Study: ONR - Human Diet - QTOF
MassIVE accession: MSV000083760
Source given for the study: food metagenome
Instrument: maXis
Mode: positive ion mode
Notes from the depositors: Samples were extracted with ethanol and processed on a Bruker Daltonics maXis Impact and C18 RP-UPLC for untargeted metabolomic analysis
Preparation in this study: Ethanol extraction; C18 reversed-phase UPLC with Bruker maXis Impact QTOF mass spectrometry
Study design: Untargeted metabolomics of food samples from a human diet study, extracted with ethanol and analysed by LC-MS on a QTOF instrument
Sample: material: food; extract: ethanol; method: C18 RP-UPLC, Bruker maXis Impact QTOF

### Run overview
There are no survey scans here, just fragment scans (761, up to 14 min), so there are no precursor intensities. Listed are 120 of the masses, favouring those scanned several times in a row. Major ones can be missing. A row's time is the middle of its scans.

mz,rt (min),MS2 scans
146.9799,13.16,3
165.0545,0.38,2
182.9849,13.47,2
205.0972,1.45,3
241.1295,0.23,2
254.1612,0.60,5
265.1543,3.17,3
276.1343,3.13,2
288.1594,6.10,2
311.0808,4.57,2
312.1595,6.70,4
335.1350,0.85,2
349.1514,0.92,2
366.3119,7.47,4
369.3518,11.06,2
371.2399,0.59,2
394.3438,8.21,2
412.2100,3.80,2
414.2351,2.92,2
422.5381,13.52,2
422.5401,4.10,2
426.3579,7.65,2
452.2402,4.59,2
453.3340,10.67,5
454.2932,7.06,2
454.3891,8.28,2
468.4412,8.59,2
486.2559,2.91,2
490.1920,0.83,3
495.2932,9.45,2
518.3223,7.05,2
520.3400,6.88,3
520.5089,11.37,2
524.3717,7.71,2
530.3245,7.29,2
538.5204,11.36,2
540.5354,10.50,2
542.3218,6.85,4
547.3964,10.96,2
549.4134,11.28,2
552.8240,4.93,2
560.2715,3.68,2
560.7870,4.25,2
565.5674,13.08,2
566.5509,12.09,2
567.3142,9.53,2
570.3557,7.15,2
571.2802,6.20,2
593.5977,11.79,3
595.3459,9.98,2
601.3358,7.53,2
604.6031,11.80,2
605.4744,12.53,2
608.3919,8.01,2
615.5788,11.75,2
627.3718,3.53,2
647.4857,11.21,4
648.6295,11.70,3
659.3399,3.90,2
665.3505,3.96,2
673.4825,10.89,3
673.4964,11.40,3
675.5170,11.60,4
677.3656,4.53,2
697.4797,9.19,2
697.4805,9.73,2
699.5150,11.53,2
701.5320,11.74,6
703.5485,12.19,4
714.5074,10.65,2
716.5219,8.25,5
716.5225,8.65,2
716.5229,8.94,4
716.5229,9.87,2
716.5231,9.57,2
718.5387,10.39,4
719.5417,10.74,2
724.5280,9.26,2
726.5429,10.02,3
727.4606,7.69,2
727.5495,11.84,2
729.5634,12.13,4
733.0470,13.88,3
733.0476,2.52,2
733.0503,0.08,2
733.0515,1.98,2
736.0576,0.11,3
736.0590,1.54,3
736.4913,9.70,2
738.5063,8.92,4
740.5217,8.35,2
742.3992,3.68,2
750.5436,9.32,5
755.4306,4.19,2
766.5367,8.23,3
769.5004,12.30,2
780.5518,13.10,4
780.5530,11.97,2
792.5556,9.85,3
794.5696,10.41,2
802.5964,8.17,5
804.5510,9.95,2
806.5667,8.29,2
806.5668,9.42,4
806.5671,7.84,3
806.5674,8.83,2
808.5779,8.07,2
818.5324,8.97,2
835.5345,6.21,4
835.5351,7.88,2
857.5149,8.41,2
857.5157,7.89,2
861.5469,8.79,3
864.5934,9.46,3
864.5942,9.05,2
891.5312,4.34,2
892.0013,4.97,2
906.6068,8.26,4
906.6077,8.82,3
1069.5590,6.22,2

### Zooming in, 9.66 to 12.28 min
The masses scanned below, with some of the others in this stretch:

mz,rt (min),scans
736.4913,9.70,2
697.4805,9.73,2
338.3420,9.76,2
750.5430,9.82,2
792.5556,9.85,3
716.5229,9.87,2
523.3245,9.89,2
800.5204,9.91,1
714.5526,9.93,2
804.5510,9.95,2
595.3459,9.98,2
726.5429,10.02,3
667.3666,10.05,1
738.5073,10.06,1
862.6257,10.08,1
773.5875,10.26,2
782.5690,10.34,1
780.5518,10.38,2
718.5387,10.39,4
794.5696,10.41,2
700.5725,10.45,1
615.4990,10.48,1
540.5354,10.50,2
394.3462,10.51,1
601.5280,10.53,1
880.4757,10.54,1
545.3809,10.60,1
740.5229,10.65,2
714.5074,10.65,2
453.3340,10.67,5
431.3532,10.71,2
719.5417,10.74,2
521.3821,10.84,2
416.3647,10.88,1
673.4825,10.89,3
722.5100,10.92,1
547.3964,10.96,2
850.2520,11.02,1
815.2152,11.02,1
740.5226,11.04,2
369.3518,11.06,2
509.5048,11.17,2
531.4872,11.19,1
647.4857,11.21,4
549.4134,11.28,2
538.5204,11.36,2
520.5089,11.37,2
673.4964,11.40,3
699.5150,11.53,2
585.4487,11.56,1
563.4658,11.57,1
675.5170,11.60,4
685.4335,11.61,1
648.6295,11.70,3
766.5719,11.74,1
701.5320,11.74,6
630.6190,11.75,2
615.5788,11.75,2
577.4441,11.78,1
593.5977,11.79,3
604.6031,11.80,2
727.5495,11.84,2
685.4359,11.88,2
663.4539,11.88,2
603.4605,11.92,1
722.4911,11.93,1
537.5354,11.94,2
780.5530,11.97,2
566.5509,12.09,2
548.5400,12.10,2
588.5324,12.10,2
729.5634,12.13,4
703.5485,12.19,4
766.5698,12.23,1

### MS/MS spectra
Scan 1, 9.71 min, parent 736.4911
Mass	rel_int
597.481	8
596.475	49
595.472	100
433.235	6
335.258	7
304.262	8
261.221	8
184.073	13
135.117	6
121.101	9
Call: Composition C41H71NO8P+; not identified further. Class: Glycerophospholipids.
Fragment ions:
  595.472: C39H63O4+
  433.235: C21H38O7P+
  335.258: C21H35O3+
  304.262: C20H34NO+
  261.221: C18H29O+
  184.073: C5H15NO4P+
  135.117: C10H15+
  121.101: C9H13+

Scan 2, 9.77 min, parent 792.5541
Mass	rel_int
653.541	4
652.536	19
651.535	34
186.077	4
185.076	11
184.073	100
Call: Composition C45H79NO8P+; not identified further. Class: Glycerophospholipids.
Fragment ions:
  651.535: C43H71O4+
  184.073: C5H15NO4P+

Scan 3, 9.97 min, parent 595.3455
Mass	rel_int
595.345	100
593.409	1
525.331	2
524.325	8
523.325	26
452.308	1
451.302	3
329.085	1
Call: Ion C30H52NaO10+, likely [M+Na]+ of C30H52O10; structure open.
Structure candidates for C30H52O10 [M+Na]+, most likely first:
  CC(C)CCCCCCCCCCCCCCC(=O)OC(C)C(=O)OC(C)C(=O)OC(C)C(=O)OC(C)C(=O)O, p=23%
  CCCCCCCCCCCCCCCCCC(=O)OC(C)C(=O)OC(C)C(=O)OC(C)C(=O)OC(C)C(=O)O, p=15%
  not listed, p=62%
Fragment ions:
  595.345: C30H52NaO10+ precursor
  451.302: C24H44NaO6+
  329.085: C12H18NaO9+

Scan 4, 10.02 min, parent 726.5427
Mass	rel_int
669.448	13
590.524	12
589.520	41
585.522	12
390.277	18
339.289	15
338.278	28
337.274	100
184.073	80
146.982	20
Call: Composition C41H77NO7P+; not identified further. Class: Glycerophospholipids.
Fragment ions:
  589.520: C38H69O4+
  585.522: C39H69O3+
  390.277: C20H41NO4P+
  339.289: C21H39O3+
  337.274: C21H37O3+
  184.073: C5H15NO4P+

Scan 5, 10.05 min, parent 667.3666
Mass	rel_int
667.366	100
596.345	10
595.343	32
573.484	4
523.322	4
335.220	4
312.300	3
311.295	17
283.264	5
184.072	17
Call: Formula: undetermined. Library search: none.

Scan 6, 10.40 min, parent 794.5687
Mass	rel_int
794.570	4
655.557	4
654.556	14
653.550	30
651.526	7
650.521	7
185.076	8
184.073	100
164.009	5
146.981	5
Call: Composition C45H81NO8P+; not identified further. Class: Glycerophospholipids.
Fragment ions:
  794.570: C45H81NO8P+ precursor
  653.550: C43H73O4+
  184.073: C5H15NO4P+

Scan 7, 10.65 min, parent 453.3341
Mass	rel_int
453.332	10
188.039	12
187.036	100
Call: Tentative composition C28H46NaO3+.
Structure candidates for C28H46O3 [M+Na]+, most likely first:
  Cc1c(O)cc2c(c1C=O)OC(C)(CCCC(C)CCCC(C)CCCC(C)C)CC2, p=11%
  Cc1cc(O)c(C=O)c2c1OC(C)(CCCC(C)CCCC(C)CCCC(C)C)CC2, p=10%
  CC(=O)c1c(O)ccc2c1OC(C)(CCCC(C)CCCC(C)CCCC(C)C)CC2, p=6%
  CC(=O)c1cc2c(cc1O)OC(C)(CCCC(C)CCCC(C)CCCC(C)C)CC2, p=4%
  not listed, p=69%
Fragment ions:
  453.332: C28H46NaO3+ precursor
  187.036: C9H8NaO3+

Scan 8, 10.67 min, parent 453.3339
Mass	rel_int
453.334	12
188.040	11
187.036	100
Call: Tentative composition C28H46NaO3+.
Structure candidates for C28H46O3 [M+Na]+, most likely first:
  Cc1c(O)cc2c(c1C=O)OC(C)(CCCC(C)CCCC(C)CCCC(C)C)CC2, p=11%
  Cc1cc(O)c(C=O)c2c1OC(C)(CCCC(C)CCCC(C)CCCC(C)C)CC2, p=10%
  CC(=O)c1c(O)ccc2c1OC(C)(CCCC(C)CCCC(C)CCCC(C)C)CC2, p=6%
  CC(=O)c1cc2c(cc1O)OC(C)(CCCC(C)CCCC(C)CCCC(C)C)CC2, p=4%
  not listed, p=69%
Fragment ions:
  453.334: C28H46NaO3+ precursor
  187.036: C9H8NaO3+

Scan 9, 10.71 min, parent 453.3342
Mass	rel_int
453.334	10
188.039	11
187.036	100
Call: Tentative composition C28H46NaO3+.
Structure candidates for C28H46O3 [M+Na]+, most likely first:
  Cc1c(O)cc2c(c1C=O)OC(C)(CCCC(C)CCCC(C)CCCC(C)C)CC2, p=11%
  Cc1cc(O)c(C=O)c2c1OC(C)(CCCC(C)CCCC(C)CCCC(C)C)CC2, p=10%
  CC(=O)c1c(O)ccc2c1OC(C)(CCCC(C)CCCC(C)CCCC(C)C)CC2, p=6%
  CC(=O)c1cc2c(cc1O)OC(C)(CCCC(C)CCCC(C)CCCC(C)C)CC2, p=4%
  not listed, p=69%
Fragment ions:
  453.334: C28H46NaO3+ precursor
  187.036: C9H8NaO3+

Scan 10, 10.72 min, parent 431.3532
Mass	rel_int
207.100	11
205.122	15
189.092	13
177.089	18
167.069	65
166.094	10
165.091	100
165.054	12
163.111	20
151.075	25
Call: Tentative composition C28H47O3+. A better scan would help confirm this.
Structure candidates for C28H46O3 [M+H]+, most likely first:
  CC1=C(C)C2=C(CCC(C)(CCCC(C)CCCC(C)CCCC(C)C)O2)C(=O)C1=O, p=7%
  CC(=CCC1=C(O)C(C)=C(C)C(=O)C1=O)CCCC(C)CCCC(C)CCCC(C)C, p=4%
  Cc1c(O)cc2c(c1C)OC(C)(CCCC(C)CCCC(C)CCCC(C)C)CC2=O, p=3%
  not listed, p=86%
Fragment ions:
  205.122: C13H17O2+
  167.069: C9H11O3+
  165.091: C10H13O2+
  165.054: C9H9O3+
  163.111: C11H15O+
  151.075: C9H11O2+

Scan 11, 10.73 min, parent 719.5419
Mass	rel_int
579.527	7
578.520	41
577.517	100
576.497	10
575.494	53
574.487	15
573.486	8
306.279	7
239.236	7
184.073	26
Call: Composition C39H77NO8P+; not identified further. What was isolated is the M+1 isotope of that ion.

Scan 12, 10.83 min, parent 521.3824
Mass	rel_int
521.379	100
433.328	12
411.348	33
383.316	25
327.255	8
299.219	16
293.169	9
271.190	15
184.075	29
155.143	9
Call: By mass alone: 155.143 C10H19O+. Formula: undetermined. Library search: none.

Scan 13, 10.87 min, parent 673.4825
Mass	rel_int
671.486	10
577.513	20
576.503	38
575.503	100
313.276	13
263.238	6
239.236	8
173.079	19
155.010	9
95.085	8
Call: Likely the lipid PA 34:2 (C37H69O8P, [M+H]+). This ion alone may not settle the call.
Fragment ions:
  575.503: C37H67O4+ (loss of H3PO4)
  239.236: C16H31O+
  155.010: C3H8O5P+
  95.085: C7H11+

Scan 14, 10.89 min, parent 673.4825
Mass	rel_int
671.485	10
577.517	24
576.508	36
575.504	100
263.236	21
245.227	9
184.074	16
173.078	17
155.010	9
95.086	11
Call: Likely the lipid PA 34:2 (C37H69O8P, [M+H]+). This ion alone may not settle the call.
Fragment ions:
  577.517: C37H69O4+ (loss of HO4P)
  575.504: C37H67O4+ (loss of H3PO4)
  245.227: C18H29+
  155.010: C3H8O5P+
  95.086: C7H11+

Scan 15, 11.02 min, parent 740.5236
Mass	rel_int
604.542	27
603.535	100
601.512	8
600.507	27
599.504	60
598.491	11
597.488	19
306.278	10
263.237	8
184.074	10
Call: Tentative composition C41H75NO8P+.
Fragment ions:
  603.535: C39H71O4+
  599.504: C39H67O4+
  306.278: C20H36NO+
  263.237: C18H31O+
  184.074: C5H15NO4P+

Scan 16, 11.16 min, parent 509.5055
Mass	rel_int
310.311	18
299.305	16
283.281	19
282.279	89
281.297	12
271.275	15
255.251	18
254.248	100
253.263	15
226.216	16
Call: Tentatively N-[2-(tetradecanoylamino)ethyl]hexadecanamide, CCCCCCCCCCCCCCCC(=O)NCCNC(=O)CCCCCCCCCCCCC or a related isomer (C32H64N2O2, [M+H]+). Class: Fatty Acyls.
Fragment ions:
  310.311: C20H40NO+
  299.305: C18H39N2O+
  282.279: C18H36NO+
  271.275: C16H35N2O+
  254.248: C16H32NO+
  253.263: C16H33N2+
  226.216: C14H28NO+

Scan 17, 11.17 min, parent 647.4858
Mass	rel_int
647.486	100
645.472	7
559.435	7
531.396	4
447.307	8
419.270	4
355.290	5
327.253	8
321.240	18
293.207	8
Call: Tentative composition C37H68NaO7+.
Fragment ions:
  647.486: C37H68NaO7+ precursor
  447.307: C25H44NaO5+
  327.253: C19H35O4+
  321.240: C18H34NaO3+
  293.207: C16H30NaO3+

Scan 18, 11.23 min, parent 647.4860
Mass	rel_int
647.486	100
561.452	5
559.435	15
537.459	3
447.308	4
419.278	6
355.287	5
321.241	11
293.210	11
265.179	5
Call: Tentative composition C37H68NaO7+.
Fragment ions:
  647.486: C37H68NaO7+ precursor
  561.452: C35H61O5+
  447.308: C25H44NaO5+
  419.278: C23H40NaO5+
  321.241: C18H34NaO3+
  293.210: C18H29O3+
  265.179: C16H25O3+

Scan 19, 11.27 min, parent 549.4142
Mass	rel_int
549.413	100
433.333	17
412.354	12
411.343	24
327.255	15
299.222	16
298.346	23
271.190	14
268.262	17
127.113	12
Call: Tentative composition C31H58NaO6+. A better scan would help confirm this.

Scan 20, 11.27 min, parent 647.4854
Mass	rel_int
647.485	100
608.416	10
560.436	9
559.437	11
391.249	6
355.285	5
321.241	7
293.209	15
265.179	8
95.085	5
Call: Tentative composition C37H68NaO7+. A better scan would help confirm this.

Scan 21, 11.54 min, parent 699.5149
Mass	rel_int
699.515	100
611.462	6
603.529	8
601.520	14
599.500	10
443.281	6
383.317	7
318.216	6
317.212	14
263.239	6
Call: Formula: undetermined. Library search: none.

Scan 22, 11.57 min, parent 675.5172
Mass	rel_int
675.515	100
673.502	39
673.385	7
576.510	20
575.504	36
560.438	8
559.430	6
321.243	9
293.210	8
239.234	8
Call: Tentative composition C39H72NaO7+. A better scan would help confirm this.

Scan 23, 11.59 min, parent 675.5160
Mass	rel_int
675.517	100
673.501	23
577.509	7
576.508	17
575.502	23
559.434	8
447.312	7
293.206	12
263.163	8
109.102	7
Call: Tentative composition C39H72NaO7+. A better scan would help confirm this.

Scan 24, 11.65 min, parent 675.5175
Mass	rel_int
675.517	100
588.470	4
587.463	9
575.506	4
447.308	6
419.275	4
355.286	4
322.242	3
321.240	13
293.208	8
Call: Tentative composition C39H72NaO7+.
Fragment ions:
  675.517: C39H72NaO7+ precursor
  587.463: C35H64NaO5+ (loss of C4H8O2)
  447.308: C25H44NaO5+
  321.240: C18H34NaO3+
  293.208: C16H30NaO3+

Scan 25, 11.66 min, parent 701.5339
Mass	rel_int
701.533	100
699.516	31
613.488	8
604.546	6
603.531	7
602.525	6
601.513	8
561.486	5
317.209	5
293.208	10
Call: Tentative composition C41H74NaO7+. A better scan would help confirm this.

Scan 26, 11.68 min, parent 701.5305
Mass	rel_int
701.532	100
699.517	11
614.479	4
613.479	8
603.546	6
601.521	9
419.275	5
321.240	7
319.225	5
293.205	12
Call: Tentative composition C41H74NaO7+. A better scan would help confirm this.
Fragment ions:
  701.532: C41H74NaO7+ precursor
  613.479: C37H66NaO5+ (loss of C4H8O2)
  601.521: C39H69O4+
  419.275: C23H40NaO5+
  321.240: C18H34NaO3+
  319.225: C18H32NaO3+

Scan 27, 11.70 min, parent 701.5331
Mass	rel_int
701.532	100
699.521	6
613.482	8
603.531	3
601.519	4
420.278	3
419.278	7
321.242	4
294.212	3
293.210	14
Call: Tentative composition C41H74NaO7+.
Fragment ions:
  701.532: C41H74NaO7+ precursor
  603.531: C37H72NaO4+ (loss of C4H2O3)
  321.242: C20H33O3+
  293.210: C18H29O3+

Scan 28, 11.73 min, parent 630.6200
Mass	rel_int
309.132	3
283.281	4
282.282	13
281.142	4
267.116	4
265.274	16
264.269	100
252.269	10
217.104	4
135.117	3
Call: Lipid: Cer 18:1;O2/24:1 (C42H81NO3, [M+H-H2O]+).
Fragment ions:
  264.269: C18H34N+
  252.269: C17H34N+

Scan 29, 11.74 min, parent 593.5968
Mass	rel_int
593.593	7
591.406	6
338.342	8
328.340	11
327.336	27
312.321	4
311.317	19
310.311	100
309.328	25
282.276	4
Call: Likely CCCCCCCCCCCCCCCCCC(=O)NCCNC(=O)CCCCCCCCCCCCCCCCC or a close isomer (C38H76N2O2, [M+H]+). Class: Fatty Acyls.
Fragment ions:
  593.593: C38H77N2O2+ precursor
  338.342: C22H44NO+
  327.336: C20H43N2O+
  310.311: C20H40NO+

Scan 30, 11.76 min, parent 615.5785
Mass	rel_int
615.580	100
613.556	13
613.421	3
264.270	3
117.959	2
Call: Appears at about the same time as scan 29, and together they fit one molecule, C38H76N2O2, as [M+H]+ there and [M+Na]+ here. That would make the ion C38H76N2NaO2+.

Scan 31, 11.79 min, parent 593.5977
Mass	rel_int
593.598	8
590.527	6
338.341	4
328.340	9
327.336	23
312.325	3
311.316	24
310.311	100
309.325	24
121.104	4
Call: Likely CCCCCCCCCCCCCCCCCC(=O)NCCNC(=O)CCCCCCCCCCCCCCCCC or a close isomer (C38H76N2O2, [M+H]+).
Fragment ions:
  593.598: C38H77N2O2+ precursor
  327.336: C20H43N2O+
  310.311: C20H40NO+
  309.325: C20H41N2+

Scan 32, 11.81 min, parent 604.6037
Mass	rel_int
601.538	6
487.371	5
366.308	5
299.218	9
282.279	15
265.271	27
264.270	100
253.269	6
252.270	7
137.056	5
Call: ceramide; Cer 18:1;O2/22:0; C40H79NO3; [M+H-H2O]+.
Fragment ions:
  282.279: C18H36NO+

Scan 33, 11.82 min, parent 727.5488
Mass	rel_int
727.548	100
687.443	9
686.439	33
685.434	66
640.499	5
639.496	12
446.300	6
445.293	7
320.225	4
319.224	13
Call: Tentative composition C43H76NaO7+.

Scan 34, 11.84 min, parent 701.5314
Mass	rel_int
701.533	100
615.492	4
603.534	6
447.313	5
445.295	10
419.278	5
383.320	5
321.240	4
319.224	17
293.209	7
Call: Tentative composition C41H74NaO7+. A better scan would help confirm this.

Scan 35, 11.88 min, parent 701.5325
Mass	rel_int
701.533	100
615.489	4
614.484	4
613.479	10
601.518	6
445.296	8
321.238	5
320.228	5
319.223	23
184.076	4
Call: Tentative composition C41H74NaO7+. A better scan would help confirm this.

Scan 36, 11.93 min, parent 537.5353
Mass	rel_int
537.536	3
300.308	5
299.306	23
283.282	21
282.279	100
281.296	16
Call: Tentatively N-[2-(hexadecanoylamino)ethyl]hexadecanamide, CCCCCCCCCCCCCCCC(=O)NCCNC(=O)CCCCCCCCCCCCCCC or a related isomer (C34H68N2O2, [M+H]+). Class: Fatty Acyls.
Fragment ions:
  537.536: C34H69N2O2+ precursor
  299.306: C18H39N2O+
  282.279: C18H36NO+

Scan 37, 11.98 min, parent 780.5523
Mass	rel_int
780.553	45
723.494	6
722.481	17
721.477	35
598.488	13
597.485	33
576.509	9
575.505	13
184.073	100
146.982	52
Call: Tentative composition C42H80NNaO8P+. Class: Glycerophospholipids.
Fragment ions:
  780.553: C42H80NNaO8P+ precursor
  723.494: C39H73NaO8P+ (loss of C3H7N)
  721.477: C39H71NaO8P+ (loss of C3H9N)
  575.505: C37H67O4+
  146.982: C2H5NaO4P+

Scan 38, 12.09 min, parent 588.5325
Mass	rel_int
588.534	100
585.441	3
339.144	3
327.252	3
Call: Tentative composition C38H70NO3+. A better scan would help confirm this.

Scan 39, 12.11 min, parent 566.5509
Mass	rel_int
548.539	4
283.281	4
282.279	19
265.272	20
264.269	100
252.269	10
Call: Cer 18:1;O2/18:0, C36H71NO3, [M+H]+; ceramide by its class-specific fragments. Double-bond positions are not determined.
Fragment ions:
  282.279: C18H36NO+
  264.269: C18H34N+
  252.269: C17H34N+

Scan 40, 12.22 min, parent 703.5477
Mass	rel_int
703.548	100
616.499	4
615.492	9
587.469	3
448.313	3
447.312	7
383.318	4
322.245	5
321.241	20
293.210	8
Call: Tentative composition C41H76NaO7+.

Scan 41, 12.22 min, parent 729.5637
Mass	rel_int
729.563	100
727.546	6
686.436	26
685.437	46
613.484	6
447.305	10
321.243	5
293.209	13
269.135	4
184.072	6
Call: Tentative composition C43H78NaO7+. A better scan would help confirm this.

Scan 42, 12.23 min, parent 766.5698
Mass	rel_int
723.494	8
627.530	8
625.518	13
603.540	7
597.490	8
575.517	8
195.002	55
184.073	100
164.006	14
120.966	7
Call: Formula: undetermined. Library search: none.

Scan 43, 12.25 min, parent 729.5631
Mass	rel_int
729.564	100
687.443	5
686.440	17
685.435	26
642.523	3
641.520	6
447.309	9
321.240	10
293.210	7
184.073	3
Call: Tentative composition C43H78NaO7+. A better scan would help confirm this.

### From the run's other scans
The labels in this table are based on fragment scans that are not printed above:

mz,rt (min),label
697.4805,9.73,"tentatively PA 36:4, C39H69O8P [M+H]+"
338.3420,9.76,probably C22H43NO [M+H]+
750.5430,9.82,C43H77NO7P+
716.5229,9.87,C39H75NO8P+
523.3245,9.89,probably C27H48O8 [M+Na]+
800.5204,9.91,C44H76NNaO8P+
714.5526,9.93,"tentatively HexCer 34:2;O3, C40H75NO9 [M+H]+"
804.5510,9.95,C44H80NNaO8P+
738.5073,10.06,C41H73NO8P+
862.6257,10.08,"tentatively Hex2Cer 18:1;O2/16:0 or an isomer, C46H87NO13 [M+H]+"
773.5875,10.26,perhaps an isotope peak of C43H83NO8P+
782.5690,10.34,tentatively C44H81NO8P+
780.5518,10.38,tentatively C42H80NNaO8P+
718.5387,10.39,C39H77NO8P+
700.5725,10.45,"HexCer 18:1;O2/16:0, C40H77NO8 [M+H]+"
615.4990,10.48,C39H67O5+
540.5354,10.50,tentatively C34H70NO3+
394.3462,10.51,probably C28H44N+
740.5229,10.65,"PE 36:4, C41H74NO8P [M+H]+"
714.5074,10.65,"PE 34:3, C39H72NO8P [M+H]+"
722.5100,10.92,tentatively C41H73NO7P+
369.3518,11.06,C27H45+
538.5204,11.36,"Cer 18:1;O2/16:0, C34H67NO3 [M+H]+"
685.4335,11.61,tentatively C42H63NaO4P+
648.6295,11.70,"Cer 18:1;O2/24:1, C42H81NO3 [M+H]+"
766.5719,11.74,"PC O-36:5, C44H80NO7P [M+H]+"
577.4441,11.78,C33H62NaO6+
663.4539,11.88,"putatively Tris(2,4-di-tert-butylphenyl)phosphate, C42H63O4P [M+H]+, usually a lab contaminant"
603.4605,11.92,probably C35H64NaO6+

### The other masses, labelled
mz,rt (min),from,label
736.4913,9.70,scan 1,C41H71NO8P+
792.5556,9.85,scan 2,C45H79NO8P+
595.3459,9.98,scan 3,probably C30H52O10 [M+Na]+
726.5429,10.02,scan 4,C41H77NO7P+
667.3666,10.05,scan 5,unknown
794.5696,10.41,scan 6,C45H81NO8P+
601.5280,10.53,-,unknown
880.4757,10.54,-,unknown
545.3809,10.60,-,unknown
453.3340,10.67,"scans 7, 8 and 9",tentatively C28H46NaO3+
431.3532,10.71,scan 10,tentatively C28H47O3+
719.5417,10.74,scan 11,perhaps an isotope peak of C39H77NO8P+
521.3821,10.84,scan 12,unknown
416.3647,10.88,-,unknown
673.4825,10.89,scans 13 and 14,"likely PA 34:2, C37H69O8P [M+H]+"
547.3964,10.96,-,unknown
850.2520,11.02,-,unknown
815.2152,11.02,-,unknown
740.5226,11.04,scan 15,tentatively C41H75NO8P+
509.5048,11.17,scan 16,"tentatively N-[2-(tetradecanoylamino)ethyl]hexadecanamide or an isomer, C32H64N2O2 [M+H]+, usually a lab contaminant"
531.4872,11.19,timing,"probably [M+Na]+ of the molecule that gives 509.5048 (C32H64N2O2), usually a lab contaminant"
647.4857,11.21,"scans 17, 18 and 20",tentatively C37H68NaO7+
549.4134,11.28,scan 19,tentatively C31H58NaO6+
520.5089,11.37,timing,probably [M+H-H2O]+ of the molecule that gives 538.5204 (Cer 18:1;O2/16:0)
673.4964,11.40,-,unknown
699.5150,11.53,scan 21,unknown
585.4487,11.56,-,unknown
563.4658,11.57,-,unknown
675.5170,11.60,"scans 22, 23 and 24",tentatively C39H72NaO7+
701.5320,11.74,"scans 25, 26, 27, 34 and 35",tentatively C41H74NaO7+
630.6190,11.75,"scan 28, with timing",probably [M+H-H2O]+ of the molecule that gives 648.6295 (Cer 18:1;O2/24:1)
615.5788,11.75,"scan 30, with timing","probably [M+Na]+ of the molecule that gives 593.5977 (C38H76N2O2), usually a lab contaminant"
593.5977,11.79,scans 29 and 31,"likely CCCCCCCCCCCCCCCCCC(=O)NCCNC(=O)CCCCCCCCCCCCCCCCC or an isomer, C38H76N2O2 [M+H]+, usually a lab contaminant"
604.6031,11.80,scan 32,"Cer 18:1;O2/22:0, C40H79NO3 [M+H-H2O]+"
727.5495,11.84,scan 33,tentatively C43H76NaO7+
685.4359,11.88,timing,"probably [M+Na]+ of the molecule that gives 663.4539 (putatively Tris(2,4-di-tert-butylphenyl)phosphate), usually a lab contaminant"
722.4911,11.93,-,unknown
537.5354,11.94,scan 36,"tentatively N-[2-(hexadecanoylamino)ethyl]hexadecanamide or an isomer, C34H68N2O2 [M+H]+, usually a lab contaminant"
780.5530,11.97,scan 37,tentatively C42H80NNaO8P+
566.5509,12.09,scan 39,"Cer 18:1;O2/18:0, C36H71NO3 [M+H]+"
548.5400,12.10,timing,probably [M+H-H2O]+ of the molecule that gives 566.5509 (Cer 18:1;O2/18:0)
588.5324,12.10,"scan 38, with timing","tentatively C38H70NO3+, though it may just be [M+Na]+ of the molecule that gives 566.5509 (Cer 18:1;O2/18:0)"
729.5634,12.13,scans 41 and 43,tentatively C43H78NaO7+
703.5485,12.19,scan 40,tentatively C41H76NaO7+
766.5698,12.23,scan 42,unknown

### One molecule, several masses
- At 11.17 min, 2 masses probably come from one molecule, tentatively N-[2-(tetradecanoylamino)ethyl]hexadecanamide or an isomer (C32H64N2O2), usually a lab contaminant: 509.5048 [M+H]+ and 531.4872 [M+Na]+.
- At 11.36 min, 2 masses probably come from one molecule, Cer 18:1;O2/16:0 (C34H67NO3): 538.5204 [M+H]+ and 520.5089 [M+H-H2O]+.
- At 11.70 min, 2 masses probably come from one molecule, Cer 18:1;O2/24:1 (C42H81NO3): 648.6295 [M+H]+ and 630.6190 [M+H-H2O]+.
- At 11.79 min, 2 masses probably come from one molecule, likely CCCCCCCCCCCCCCCCCC(=O)NCCNC(=O)CCCCCCCCCCCCCCCCC or an isomer (C38H76N2O2), usually a lab contaminant: 593.5977 [M+H]+ and 615.5788 [M+Na]+.
- At 11.88 min, 2 masses probably come from one molecule, putatively Tris(2,4-di-tert-butylphenyl)phosphate (C42H63O4P), usually a lab contaminant: 663.4539 [M+H]+ and 685.4359 [M+Na]+.
- At 12.09 min, 2 masses probably come from one molecule, Cer 18:1;O2/18:0 (C36H71NO3): 566.5509 [M+H]+ and 548.5400 [M+H-H2O]+.